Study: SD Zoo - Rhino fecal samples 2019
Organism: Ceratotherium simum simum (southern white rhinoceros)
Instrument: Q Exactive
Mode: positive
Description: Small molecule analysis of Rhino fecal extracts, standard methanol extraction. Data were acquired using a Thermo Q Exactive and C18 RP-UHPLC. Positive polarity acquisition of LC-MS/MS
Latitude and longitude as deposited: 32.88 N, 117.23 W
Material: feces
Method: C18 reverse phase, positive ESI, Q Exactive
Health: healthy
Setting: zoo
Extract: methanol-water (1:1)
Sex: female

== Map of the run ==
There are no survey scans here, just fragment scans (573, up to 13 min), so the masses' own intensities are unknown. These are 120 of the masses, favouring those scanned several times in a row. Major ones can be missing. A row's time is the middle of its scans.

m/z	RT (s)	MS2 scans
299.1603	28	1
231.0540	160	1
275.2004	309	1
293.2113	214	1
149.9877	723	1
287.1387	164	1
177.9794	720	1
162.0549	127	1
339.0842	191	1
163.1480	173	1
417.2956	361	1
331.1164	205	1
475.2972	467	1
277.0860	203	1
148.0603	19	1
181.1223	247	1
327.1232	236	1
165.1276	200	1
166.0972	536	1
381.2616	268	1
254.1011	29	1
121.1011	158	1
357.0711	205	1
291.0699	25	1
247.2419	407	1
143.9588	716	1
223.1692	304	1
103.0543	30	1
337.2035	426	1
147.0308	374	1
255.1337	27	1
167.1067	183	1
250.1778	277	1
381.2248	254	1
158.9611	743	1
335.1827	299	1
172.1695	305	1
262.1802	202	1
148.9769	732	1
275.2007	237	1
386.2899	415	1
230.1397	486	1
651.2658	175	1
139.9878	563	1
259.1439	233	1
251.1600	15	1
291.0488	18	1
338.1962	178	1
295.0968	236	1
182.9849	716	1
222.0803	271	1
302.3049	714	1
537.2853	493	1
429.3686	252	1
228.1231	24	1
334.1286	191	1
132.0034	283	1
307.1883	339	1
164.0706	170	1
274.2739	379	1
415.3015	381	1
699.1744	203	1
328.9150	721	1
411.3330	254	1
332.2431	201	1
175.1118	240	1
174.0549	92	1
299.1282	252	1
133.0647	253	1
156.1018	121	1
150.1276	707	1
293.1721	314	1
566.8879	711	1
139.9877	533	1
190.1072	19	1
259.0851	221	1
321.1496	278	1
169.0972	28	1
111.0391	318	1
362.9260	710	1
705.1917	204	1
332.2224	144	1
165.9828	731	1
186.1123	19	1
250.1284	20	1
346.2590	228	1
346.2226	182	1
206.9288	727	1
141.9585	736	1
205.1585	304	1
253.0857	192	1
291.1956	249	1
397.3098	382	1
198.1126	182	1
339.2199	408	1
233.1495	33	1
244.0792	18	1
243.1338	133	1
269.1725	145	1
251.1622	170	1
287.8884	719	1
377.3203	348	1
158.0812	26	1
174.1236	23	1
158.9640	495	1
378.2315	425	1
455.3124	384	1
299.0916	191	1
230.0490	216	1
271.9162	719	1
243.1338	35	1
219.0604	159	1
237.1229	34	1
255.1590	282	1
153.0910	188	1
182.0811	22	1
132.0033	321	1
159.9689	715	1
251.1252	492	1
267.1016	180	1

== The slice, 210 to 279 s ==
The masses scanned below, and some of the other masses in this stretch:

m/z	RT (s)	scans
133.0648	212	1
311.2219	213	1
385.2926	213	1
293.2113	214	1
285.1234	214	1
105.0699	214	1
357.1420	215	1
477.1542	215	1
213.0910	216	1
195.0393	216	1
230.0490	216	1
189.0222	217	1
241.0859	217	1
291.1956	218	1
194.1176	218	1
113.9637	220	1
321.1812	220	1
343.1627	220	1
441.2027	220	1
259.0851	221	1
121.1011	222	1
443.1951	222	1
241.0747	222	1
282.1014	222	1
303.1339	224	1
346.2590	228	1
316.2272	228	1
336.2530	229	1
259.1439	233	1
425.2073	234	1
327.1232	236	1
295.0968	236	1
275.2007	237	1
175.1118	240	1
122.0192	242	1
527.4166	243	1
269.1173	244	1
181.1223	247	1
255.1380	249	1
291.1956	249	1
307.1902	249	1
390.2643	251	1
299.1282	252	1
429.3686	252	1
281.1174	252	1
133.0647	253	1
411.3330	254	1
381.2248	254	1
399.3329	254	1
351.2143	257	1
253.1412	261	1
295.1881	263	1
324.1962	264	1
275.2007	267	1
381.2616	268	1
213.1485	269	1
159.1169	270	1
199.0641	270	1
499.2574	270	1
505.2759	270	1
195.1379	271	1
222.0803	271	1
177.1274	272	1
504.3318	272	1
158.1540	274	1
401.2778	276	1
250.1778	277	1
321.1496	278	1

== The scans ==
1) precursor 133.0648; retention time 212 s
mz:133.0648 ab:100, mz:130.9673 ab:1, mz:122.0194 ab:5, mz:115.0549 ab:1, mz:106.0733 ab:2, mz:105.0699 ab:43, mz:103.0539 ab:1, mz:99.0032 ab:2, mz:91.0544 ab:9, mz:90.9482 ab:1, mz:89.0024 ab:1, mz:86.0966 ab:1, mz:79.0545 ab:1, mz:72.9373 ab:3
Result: The ion is C9H9O+.
Fragment ions:
- 91.0544 C7H7+
- 105.0699 C8H9+
- 133.0648 C9H9O+ precursor

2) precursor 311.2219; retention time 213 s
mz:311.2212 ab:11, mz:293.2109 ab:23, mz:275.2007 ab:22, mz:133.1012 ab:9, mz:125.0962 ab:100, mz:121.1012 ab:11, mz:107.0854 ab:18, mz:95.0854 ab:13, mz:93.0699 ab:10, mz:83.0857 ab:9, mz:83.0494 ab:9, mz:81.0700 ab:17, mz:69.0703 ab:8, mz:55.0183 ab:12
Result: The ion is C18H31O4+.
Fragment ions:
- 55.0183 C3H3O+
- 69.0703 C5H9+
- 81.0700 C6H9+
- 83.0494 C5H7O+
- 83.0857 C6H11+
- 93.0699 C7H9+
- 95.0854 C7H11+
- 107.0854 C8H11+
- 121.1012 C9H13+
- 125.0962 C8H13O+
- 133.1012 C10H13+
- 275.2007 C18H27O2+
- 293.2109 C18H29O3+
- 311.2212 C18H31O4+ precursor

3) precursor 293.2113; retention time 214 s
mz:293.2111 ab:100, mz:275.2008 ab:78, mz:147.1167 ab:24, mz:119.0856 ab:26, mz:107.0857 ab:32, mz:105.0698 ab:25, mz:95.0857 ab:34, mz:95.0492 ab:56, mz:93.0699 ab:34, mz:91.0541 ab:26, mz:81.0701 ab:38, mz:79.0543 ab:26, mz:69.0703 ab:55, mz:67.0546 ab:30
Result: The ion is C18H29O3+.
Fragment ions:
- 67.0546 C5H7+
- 69.0703 C5H9+
- 79.0543 C6H7+
- 81.0701 C6H9+
- 91.0541 C7H7+
- 93.0699 C7H9+
- 95.0492 C6H7O+
- 95.0857 C7H11+
- 105.0698 C8H9+
- 107.0857 C8H11+
- 119.0856 C9H11+
- 147.1167 C11H15+
- 275.2008 C18H27O2+
- 293.2111 C18H29O3+ precursor

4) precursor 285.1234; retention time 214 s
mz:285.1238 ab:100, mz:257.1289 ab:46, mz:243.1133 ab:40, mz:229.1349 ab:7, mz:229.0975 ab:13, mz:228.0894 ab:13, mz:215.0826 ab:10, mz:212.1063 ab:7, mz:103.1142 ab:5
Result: The ion is C16H17N2O3+.
Fragment ions:
- 212.1063 C14H14NO+
- 228.0894 C13H12N2O2+•
- 229.0975 C13H13N2O2+
- 243.1133 C14H15N2O2+
- 257.1289 C15H17N2O2+
- 285.1238 C16H17N2O3+ precursor
Ranked candidates for C16H16N2O3 [M+H]+:
- 0.06 CCCc1cc(=O)[nH]c2c1C(=O)C1=C(NC=CC1C)C2=O
- 0.04 CCC1=C(C)C(=O)n2c1cc1c(C)c(C=O)c(C)n1c2=O
- 0.90 none of these

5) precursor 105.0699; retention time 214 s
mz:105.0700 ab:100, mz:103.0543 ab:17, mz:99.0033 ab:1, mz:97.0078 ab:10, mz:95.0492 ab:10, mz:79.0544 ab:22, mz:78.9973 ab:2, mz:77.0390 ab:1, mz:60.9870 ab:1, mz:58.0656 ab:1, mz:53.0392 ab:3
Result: The ion is C8H9+.

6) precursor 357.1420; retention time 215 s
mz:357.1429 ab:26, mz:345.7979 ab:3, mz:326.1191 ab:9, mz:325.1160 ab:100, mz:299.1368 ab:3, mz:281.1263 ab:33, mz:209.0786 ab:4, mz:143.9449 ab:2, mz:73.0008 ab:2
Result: Ion C17H22N2NaO5+, likely [M+Na]+ of C17H22N2O5; structure open. Class: Carboxylic acids and derivatives.
Fragment ions:
- 281.1263 C15H18N2NaO2+
- 325.1160 C16H18N2NaO4+
- 357.1429 C17H22N2NaO5+ precursor

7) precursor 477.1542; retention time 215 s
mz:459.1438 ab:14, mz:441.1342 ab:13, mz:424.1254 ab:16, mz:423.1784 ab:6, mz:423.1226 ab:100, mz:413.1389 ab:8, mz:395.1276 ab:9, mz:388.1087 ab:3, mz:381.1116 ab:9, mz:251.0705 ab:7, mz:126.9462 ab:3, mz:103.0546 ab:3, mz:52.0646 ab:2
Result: The ion is C27H25O8+.
Fragment ions:
- 251.0705 C16H11O3+
- 381.1116 C25H17O4+
- 395.1276 C26H19O4+
- 413.1389 C26H21O5+
- 423.1226 C27H19O5+
- 441.1342 C27H21O6+
- 459.1438 C27H23O7+

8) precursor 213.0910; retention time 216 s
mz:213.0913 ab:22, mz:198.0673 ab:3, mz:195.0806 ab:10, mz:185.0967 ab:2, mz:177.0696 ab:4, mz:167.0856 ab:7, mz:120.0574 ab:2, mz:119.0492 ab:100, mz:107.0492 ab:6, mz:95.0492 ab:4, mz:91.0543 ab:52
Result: The ion is C14H13O2+. Class: Stilbenes.
Fragment ions:
- 91.0543 C7H7+
- 107.0492 C7H7O+
- 119.0492 C8H7O+
- 167.0856 C13H11+
- 195.0806 C14H11O+
- 213.0913 C14H13O2+ precursor

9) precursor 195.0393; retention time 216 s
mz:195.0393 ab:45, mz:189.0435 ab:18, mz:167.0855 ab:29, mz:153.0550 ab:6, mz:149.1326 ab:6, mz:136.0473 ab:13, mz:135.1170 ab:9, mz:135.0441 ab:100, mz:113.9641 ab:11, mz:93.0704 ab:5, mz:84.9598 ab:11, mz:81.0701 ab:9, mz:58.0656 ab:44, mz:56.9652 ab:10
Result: Unknown.

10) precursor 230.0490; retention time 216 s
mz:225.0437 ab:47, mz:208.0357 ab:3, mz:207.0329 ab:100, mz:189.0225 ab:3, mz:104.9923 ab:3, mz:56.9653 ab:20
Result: Reads as siloxane background ion.

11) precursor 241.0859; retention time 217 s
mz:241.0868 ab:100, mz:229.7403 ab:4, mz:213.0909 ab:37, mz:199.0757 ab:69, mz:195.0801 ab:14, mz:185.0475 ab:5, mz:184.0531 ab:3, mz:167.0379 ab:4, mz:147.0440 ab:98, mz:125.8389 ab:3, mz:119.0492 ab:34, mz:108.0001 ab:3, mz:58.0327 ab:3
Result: Ion C15H13O3+, likely [M+H]+ of C15H12O3; structure open.
Fragment ions:
- 119.0492 C8H7O+
- 147.0440 C9H7O2+
- 195.0801 C14H11O+
- 199.0757 C13H11O2+
- 213.0909 C14H13O2+
- 241.0868 C15H13O3+ precursor
Ranked candidates for C15H12O3 [M+H]+:
- 0.06 2,3-bis(4-hydroxyphenyl)prop-2-enal, O=CC(=Cc1ccc(O)cc1)c1ccc(O)cc1
- 0.03 3,3-bis(4-hydroxyphenyl)prop-2-enal, O=CC=C(c1ccc(O)cc1)c1ccc(O)cc1
- 0.03 3-(4-hydroxyphenyl)-1H-isochromen-7-ol, Oc1ccc(C2=Cc3ccc(O)cc3CO2)cc1
- 0.88 none of these

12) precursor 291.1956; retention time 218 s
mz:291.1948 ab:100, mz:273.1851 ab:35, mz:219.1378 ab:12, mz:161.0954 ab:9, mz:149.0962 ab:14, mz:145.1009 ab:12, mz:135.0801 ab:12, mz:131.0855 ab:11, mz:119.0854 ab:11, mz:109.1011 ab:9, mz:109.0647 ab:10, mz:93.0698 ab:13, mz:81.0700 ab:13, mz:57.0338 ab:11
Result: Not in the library, but it fragments like 8-[3-oxo-2-[(E)-pent-2-enyl]cyclopenten-1-yl]octanoic acid (CCC=CCC1=C(CCCCCCCC(=O)O)CCC1=O) offset by -2.0157 = -H2. Ion C18H27O3+, neutral C18H26O3. The formula is firmer than the structure.
Fragment ions:
- 81.0700 C6H9+
- 93.0698 C7H9+
- 109.0647 C7H9O+
- 109.1011 C8H13+
- 119.0854 C9H11+
- 131.0855 C10H11+
- 135.0801 C9H11O+
- 145.1009 C11H13+
- 149.0962 C10H13O+
- 161.0954 C11H13O+
- 219.1378 C14H19O2+
- 273.1851 C18H25O2+
- 291.1948 C18H27O3+ precursor

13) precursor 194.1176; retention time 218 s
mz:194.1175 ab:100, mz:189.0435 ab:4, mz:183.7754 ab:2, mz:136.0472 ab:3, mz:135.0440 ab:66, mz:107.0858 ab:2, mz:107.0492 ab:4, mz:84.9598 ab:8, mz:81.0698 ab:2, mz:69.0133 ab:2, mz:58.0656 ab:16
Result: Tentatively (4-carboxyphenyl)methyl-trimethylazanium, C[N+](C)(C)Cc1ccc(C(=O)O)cc1 (C11H16NO2, [M]+).
Fragment ions:
- 58.0656 C3H8N+
- 107.0492 C7H7O+
- 135.0440 C8H7O2+
- 194.1175 C11H16NO2+ precursor
Ranked candidates for C11H16NO2 [M]+:
- 0.56 (4-carboxyphenyl)methyl-trimethylazanium, C[N+](C)(C)Cc1ccc(C(=O)O)cc1
- 0.06 (3-carboxyphenyl)methyl-trimethylazanium, C[N+](C)(C)Cc1cccc(C(=O)O)c1
- 0.38 none of these

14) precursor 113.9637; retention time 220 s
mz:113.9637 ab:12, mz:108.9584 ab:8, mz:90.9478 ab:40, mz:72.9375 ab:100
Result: Reads as iron adduct ion (FeC2H4NO+).

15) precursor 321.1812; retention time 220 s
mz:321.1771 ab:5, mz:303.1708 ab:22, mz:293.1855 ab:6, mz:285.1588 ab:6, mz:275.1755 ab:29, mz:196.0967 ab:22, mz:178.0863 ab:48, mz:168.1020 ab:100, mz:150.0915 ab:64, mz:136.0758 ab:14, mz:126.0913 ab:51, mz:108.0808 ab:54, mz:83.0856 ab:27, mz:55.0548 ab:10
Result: Ion C17H25N2O4+, likely [M+H]+ of C17H24N2O4; structure open.
Fragment ions:
- 55.0548 C4H7+
- 83.0856 C6H11+
- 108.0808 C7H10N+
- 126.0913 C7H12NO+
- 136.0758 C8H10NO+
- 150.0915 C9H12NO+
- 168.1020 C9H14NO2+
- 178.0863 C10H12NO2+
- 196.0967 C10H14NO3+
- 275.1755 C16H23N2O2+
- 293.1855 C16H25N2O3+
- 303.1708 C17H23N2O3+

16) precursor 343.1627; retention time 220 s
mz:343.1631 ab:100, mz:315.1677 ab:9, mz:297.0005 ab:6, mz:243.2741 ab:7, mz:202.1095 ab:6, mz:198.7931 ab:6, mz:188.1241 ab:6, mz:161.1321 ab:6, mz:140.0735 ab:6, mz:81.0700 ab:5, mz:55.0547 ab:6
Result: Comes out with scan 15, and the two masses fit one molecule, C17H24N2O4, as [M+H]+ there and [M+Na]+ here. That would make the ion C17H24N2NaO4+.
Fragment ions:
- 55.0547 C4H7+
- 81.0700 C6H9+
- 161.1321 C12H17+
- 202.1095 C12H14N2O+•
- 315.1677 C16H24N2NaO3+
- 343.1631 C17H24N2NaO4+ precursor

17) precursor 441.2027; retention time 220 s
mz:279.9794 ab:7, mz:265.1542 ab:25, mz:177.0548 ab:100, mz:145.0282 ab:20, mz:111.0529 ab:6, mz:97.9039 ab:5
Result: Best structure, with high confidence: Diferuloyl putrescine, COc1cc(C=CC(=O)NCCCCNC(=O)C=Cc2ccc(O)c(OC)c2)ccc1O (C24H28N2O6, [M+H]+). Class: Cinnamic acids and derivatives.
Fragment ions:
- 145.0282 C9H5O2+
- 177.0548 C10H9O3+ feruloyl acylium
- 265.1542 C14H21N2O3+ from *NCCCCNC(=O)C=Cc1ccc(O)c(OC)c1
Ranked candidates for C24H28N2O6 [M+H]+:
- 0.93 Diferuloyl putrescine, COc1cc(C=CC(=O)NCCCCNC(=O)C=Cc2ccc(O)c(OC)c2)ccc1O
- 0.07 none of these

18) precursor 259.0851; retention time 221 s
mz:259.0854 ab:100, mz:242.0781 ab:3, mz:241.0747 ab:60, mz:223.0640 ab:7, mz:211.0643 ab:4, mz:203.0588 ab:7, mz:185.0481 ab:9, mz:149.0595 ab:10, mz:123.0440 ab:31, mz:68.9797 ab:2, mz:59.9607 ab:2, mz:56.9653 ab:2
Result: Reads as metal adduct ion.

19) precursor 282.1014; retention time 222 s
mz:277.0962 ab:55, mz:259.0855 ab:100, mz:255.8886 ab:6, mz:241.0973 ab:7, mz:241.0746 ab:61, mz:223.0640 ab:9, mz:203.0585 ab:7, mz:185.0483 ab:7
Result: Reads as metal adduct ion.

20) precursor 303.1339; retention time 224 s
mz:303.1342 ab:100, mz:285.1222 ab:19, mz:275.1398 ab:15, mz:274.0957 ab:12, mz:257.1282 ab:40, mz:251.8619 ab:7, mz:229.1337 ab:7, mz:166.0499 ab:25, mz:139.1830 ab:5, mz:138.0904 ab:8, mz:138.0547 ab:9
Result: Ion C16H19N2O4+, likely [M+H]+ of C16H18N2O4; structure open.
Fragment ions:
- 138.0547 C7H8NO2+
- 138.0904 C8H12NO+
- 166.0499 C8H8NO3+
- 229.1337 C14H17N2O+
- 257.1282 C15H17N2O2+
- 274.0957 C14H14N2O4+•
- 275.1398 C15H19N2O3+
- 303.1342 C16H19N2O4+ precursor

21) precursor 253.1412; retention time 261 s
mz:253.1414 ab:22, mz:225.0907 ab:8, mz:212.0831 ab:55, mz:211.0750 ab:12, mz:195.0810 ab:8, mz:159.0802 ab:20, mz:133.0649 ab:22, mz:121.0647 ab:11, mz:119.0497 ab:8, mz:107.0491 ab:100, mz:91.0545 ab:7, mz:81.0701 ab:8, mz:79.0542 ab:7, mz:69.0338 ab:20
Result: [M+Na]+ of C12H22O4; a weak lead is Dodecanedioic acid, O=C(O)CCCCCCCCCCC(=O)O or something close to it. Class: Fatty Acyls. Another ion of the same compound would help confirm this.
Fragment ions:
- 69.0338 C4H5O+
- 79.0542 C6H7+
- 81.0701 C6H9+
- 91.0545 C7H7+
- 107.0491 C7H7O+
- 119.0497 C8H7O+
- 121.0647 C8H9O+
- 133.0649 C9H9O+
- 253.1414 C12H22NaO4+ precursor

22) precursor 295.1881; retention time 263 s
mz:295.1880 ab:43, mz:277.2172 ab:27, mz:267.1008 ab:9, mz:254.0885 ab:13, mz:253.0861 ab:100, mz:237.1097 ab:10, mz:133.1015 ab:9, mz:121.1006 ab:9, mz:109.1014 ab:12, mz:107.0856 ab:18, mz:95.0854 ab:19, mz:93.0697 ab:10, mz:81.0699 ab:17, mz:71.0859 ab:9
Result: Small ions: 109.1014 C8H13+, 95.0854 C7H11+, 93.0697 C7H9+, 81.0699 C6H9+, 71.0859 C5H11+.

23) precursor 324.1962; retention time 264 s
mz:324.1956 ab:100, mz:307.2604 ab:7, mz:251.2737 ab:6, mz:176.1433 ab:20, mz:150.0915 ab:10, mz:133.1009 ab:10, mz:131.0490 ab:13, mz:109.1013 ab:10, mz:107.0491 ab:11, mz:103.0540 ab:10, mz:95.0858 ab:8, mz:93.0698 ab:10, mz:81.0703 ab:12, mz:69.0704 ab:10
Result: The ion is C21H26NO2+. This scan alone may not settle the call.
Fragment ions:
- 69.0704 C5H9+
- 81.0703 C6H9+
- 93.0698 C7H9+
- 95.0858 C7H11+
- 103.0540 C8H7+
- 107.0491 C7H7O+
- 109.1013 C8H13+
- 131.0490 C9H7O+
- 133.1009 C10H13+
- 150.0915 C9H12NO+
- 176.1433 C12H18N+
- 324.1956 C21H26NO2+ precursor

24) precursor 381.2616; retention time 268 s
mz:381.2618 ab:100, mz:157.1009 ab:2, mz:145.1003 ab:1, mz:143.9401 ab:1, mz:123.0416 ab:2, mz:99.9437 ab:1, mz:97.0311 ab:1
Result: Ion formula probably C20H38NaO5+. This scan alone may not settle the call.
Fragment ions:
- 123.0416 C5H8NaO2+
- 145.1003 C11H13+
- 157.1009 C12H13+
- 381.2618 C20H38NaO5+ precursor

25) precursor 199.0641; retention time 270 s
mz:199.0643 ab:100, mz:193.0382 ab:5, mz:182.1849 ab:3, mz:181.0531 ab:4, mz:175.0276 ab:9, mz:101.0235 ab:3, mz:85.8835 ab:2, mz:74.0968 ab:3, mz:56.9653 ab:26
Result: Mass differences fit H2O to 181.0531.

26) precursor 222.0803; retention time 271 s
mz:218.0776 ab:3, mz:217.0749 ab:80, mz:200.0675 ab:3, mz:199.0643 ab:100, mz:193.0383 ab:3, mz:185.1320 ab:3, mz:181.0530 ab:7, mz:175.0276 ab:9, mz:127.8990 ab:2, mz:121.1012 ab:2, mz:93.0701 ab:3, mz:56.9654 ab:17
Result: Reads as calcium adduct ion (CaC10H16NO2+).

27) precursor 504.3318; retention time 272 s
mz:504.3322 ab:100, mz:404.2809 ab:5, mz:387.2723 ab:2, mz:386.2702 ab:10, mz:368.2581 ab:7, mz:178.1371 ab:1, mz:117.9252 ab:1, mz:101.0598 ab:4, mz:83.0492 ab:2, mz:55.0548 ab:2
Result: Ion C29H46NO6+, likely [M+H]+ of C29H45NO6; structure open.
Fragment ions:
- 55.0548 C4H7+
- 83.0492 C5H7O+
- 101.0598 C5H9O2+
- 368.2581 C24H34NO2+
- 386.2702 C24H36NO3+
- 404.2809 C24H38NO4+
- 504.3322 C29H46NO6+ precursor

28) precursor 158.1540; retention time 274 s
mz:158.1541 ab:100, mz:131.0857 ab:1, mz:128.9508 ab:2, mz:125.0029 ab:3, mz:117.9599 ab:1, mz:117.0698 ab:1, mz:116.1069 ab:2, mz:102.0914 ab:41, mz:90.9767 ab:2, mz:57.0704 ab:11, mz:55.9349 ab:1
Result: Ion C9H20NO+, likely [M+H]+ of C9H19NO; structure open. This scan alone may not settle the call.
Fragment ions:
- 57.0704 C4H9+
- 102.0914 C5H12NO+
- 158.1541 C9H20NO+ precursor
Ranked candidates for C9H19NO [M+H]+:
- 0.04 3-methyl-N-(2-methylpropyl)butanamide, CC(C)CNC(=O)CC(C)C
- 0.04 N,N-dibutylformamide, CCCCN(C=O)CCCC
- 0.04 N-(2-methylpropyl)pentanamide, CCCCC(=O)NCC(C)C
- 0.88 none of these

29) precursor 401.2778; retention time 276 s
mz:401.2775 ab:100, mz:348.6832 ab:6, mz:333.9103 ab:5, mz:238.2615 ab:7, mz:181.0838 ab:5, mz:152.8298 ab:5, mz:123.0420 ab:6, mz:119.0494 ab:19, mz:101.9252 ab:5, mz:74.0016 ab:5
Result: Ion formula probably C22H38N2NaO3+. Another ion of the same compound would help confirm this.
Fragment ions:
- 119.0494 C8H7O+
- 123.0420 C5H8NaO2+
- 181.0838 C8H14NaO3+
- 401.2775 C22H38N2NaO3+ precursor

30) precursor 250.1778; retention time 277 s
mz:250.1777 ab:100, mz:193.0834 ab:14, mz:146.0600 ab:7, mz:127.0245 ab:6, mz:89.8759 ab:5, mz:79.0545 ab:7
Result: The ion is C13H25NNaO2+. Another ion of the same compound would help confirm this.

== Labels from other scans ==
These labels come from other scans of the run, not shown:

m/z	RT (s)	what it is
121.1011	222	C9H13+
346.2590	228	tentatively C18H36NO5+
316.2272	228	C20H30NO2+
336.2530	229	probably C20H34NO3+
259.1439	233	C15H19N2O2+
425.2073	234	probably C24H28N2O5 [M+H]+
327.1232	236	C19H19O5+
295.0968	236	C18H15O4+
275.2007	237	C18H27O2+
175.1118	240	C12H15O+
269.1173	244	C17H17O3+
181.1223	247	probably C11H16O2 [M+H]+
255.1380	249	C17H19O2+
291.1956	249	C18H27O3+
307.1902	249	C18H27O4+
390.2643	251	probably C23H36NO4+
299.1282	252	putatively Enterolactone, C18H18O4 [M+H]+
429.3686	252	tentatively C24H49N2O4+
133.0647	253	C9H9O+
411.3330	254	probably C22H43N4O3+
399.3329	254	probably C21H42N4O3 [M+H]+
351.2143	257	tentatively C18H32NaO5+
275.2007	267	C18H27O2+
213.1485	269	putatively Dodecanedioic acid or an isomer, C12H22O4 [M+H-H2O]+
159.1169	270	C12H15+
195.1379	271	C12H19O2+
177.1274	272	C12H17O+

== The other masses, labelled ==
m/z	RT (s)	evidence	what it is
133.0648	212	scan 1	C9H9O+
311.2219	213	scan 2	C18H31O4+
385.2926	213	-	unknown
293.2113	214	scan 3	C18H29O3+
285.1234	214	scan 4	C16H17N2O3+
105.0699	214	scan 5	probably C8H9+
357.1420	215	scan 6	probably C17H22N2O5 [M+Na]+
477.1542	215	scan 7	C27H25O8+
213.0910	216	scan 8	C14H13O2+
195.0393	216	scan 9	unknown
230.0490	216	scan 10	probably a siloxane background ion
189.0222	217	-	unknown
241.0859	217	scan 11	probably C15H12O3 [M+H]+
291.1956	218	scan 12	C18H27O3+
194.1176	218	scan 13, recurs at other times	tentatively (4-carboxyphenyl)methyl-trimethylazanium, C11H16NO2 [M]+, usually a lab contaminant (perhaps background, or a peak's tail)
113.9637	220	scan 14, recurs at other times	probably an iron adduct ion (perhaps background, or a peak's tail)
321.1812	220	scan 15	probably C17H24N2O4 [M+H]+
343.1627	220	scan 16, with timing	probably [M+Na]+ of the molecule that gives 321.1812 (C17H24N2O4)
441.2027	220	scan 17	Diferuloyl putrescine, C24H28N2O6 [M+H]+
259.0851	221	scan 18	probably a metal adduct ion
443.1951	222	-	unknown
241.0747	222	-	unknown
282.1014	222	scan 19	probably a metal adduct ion
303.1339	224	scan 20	probably C16H18N2O4 [M+H]+
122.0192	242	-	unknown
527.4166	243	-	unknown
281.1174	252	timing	probably [M+H-H2O]+ of the molecule that gives 299.1282 (putatively Enterolactone)
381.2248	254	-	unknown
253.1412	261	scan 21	tentatively Dodecanedioic acid or an isomer, C12H22O4 [M+Na]+
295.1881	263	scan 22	unknown
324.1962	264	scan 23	probably C21H26NO2+
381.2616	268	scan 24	tentatively C20H38NaO5+
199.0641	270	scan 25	unknown
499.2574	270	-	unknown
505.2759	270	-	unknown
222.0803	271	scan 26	probably a calcium adduct ion
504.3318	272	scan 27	probably C29H45NO6 [M+H]+
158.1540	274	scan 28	probably C9H19NO [M+H]+
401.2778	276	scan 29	tentatively C22H38N2NaO3+
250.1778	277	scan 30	probably C13H25NNaO2+
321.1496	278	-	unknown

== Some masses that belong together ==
- At 220 s, 2 masses probably come from one molecule, C17H24N2O4: 321.1812 [M+H]+ and 343.1627 [M+Na]+.
- At 252 s, 2 masses probably come from one molecule, putatively Enterolactone (C18H18O4): 299.1282 [M+H]+ and 281.1174 [M+H-H2O]+.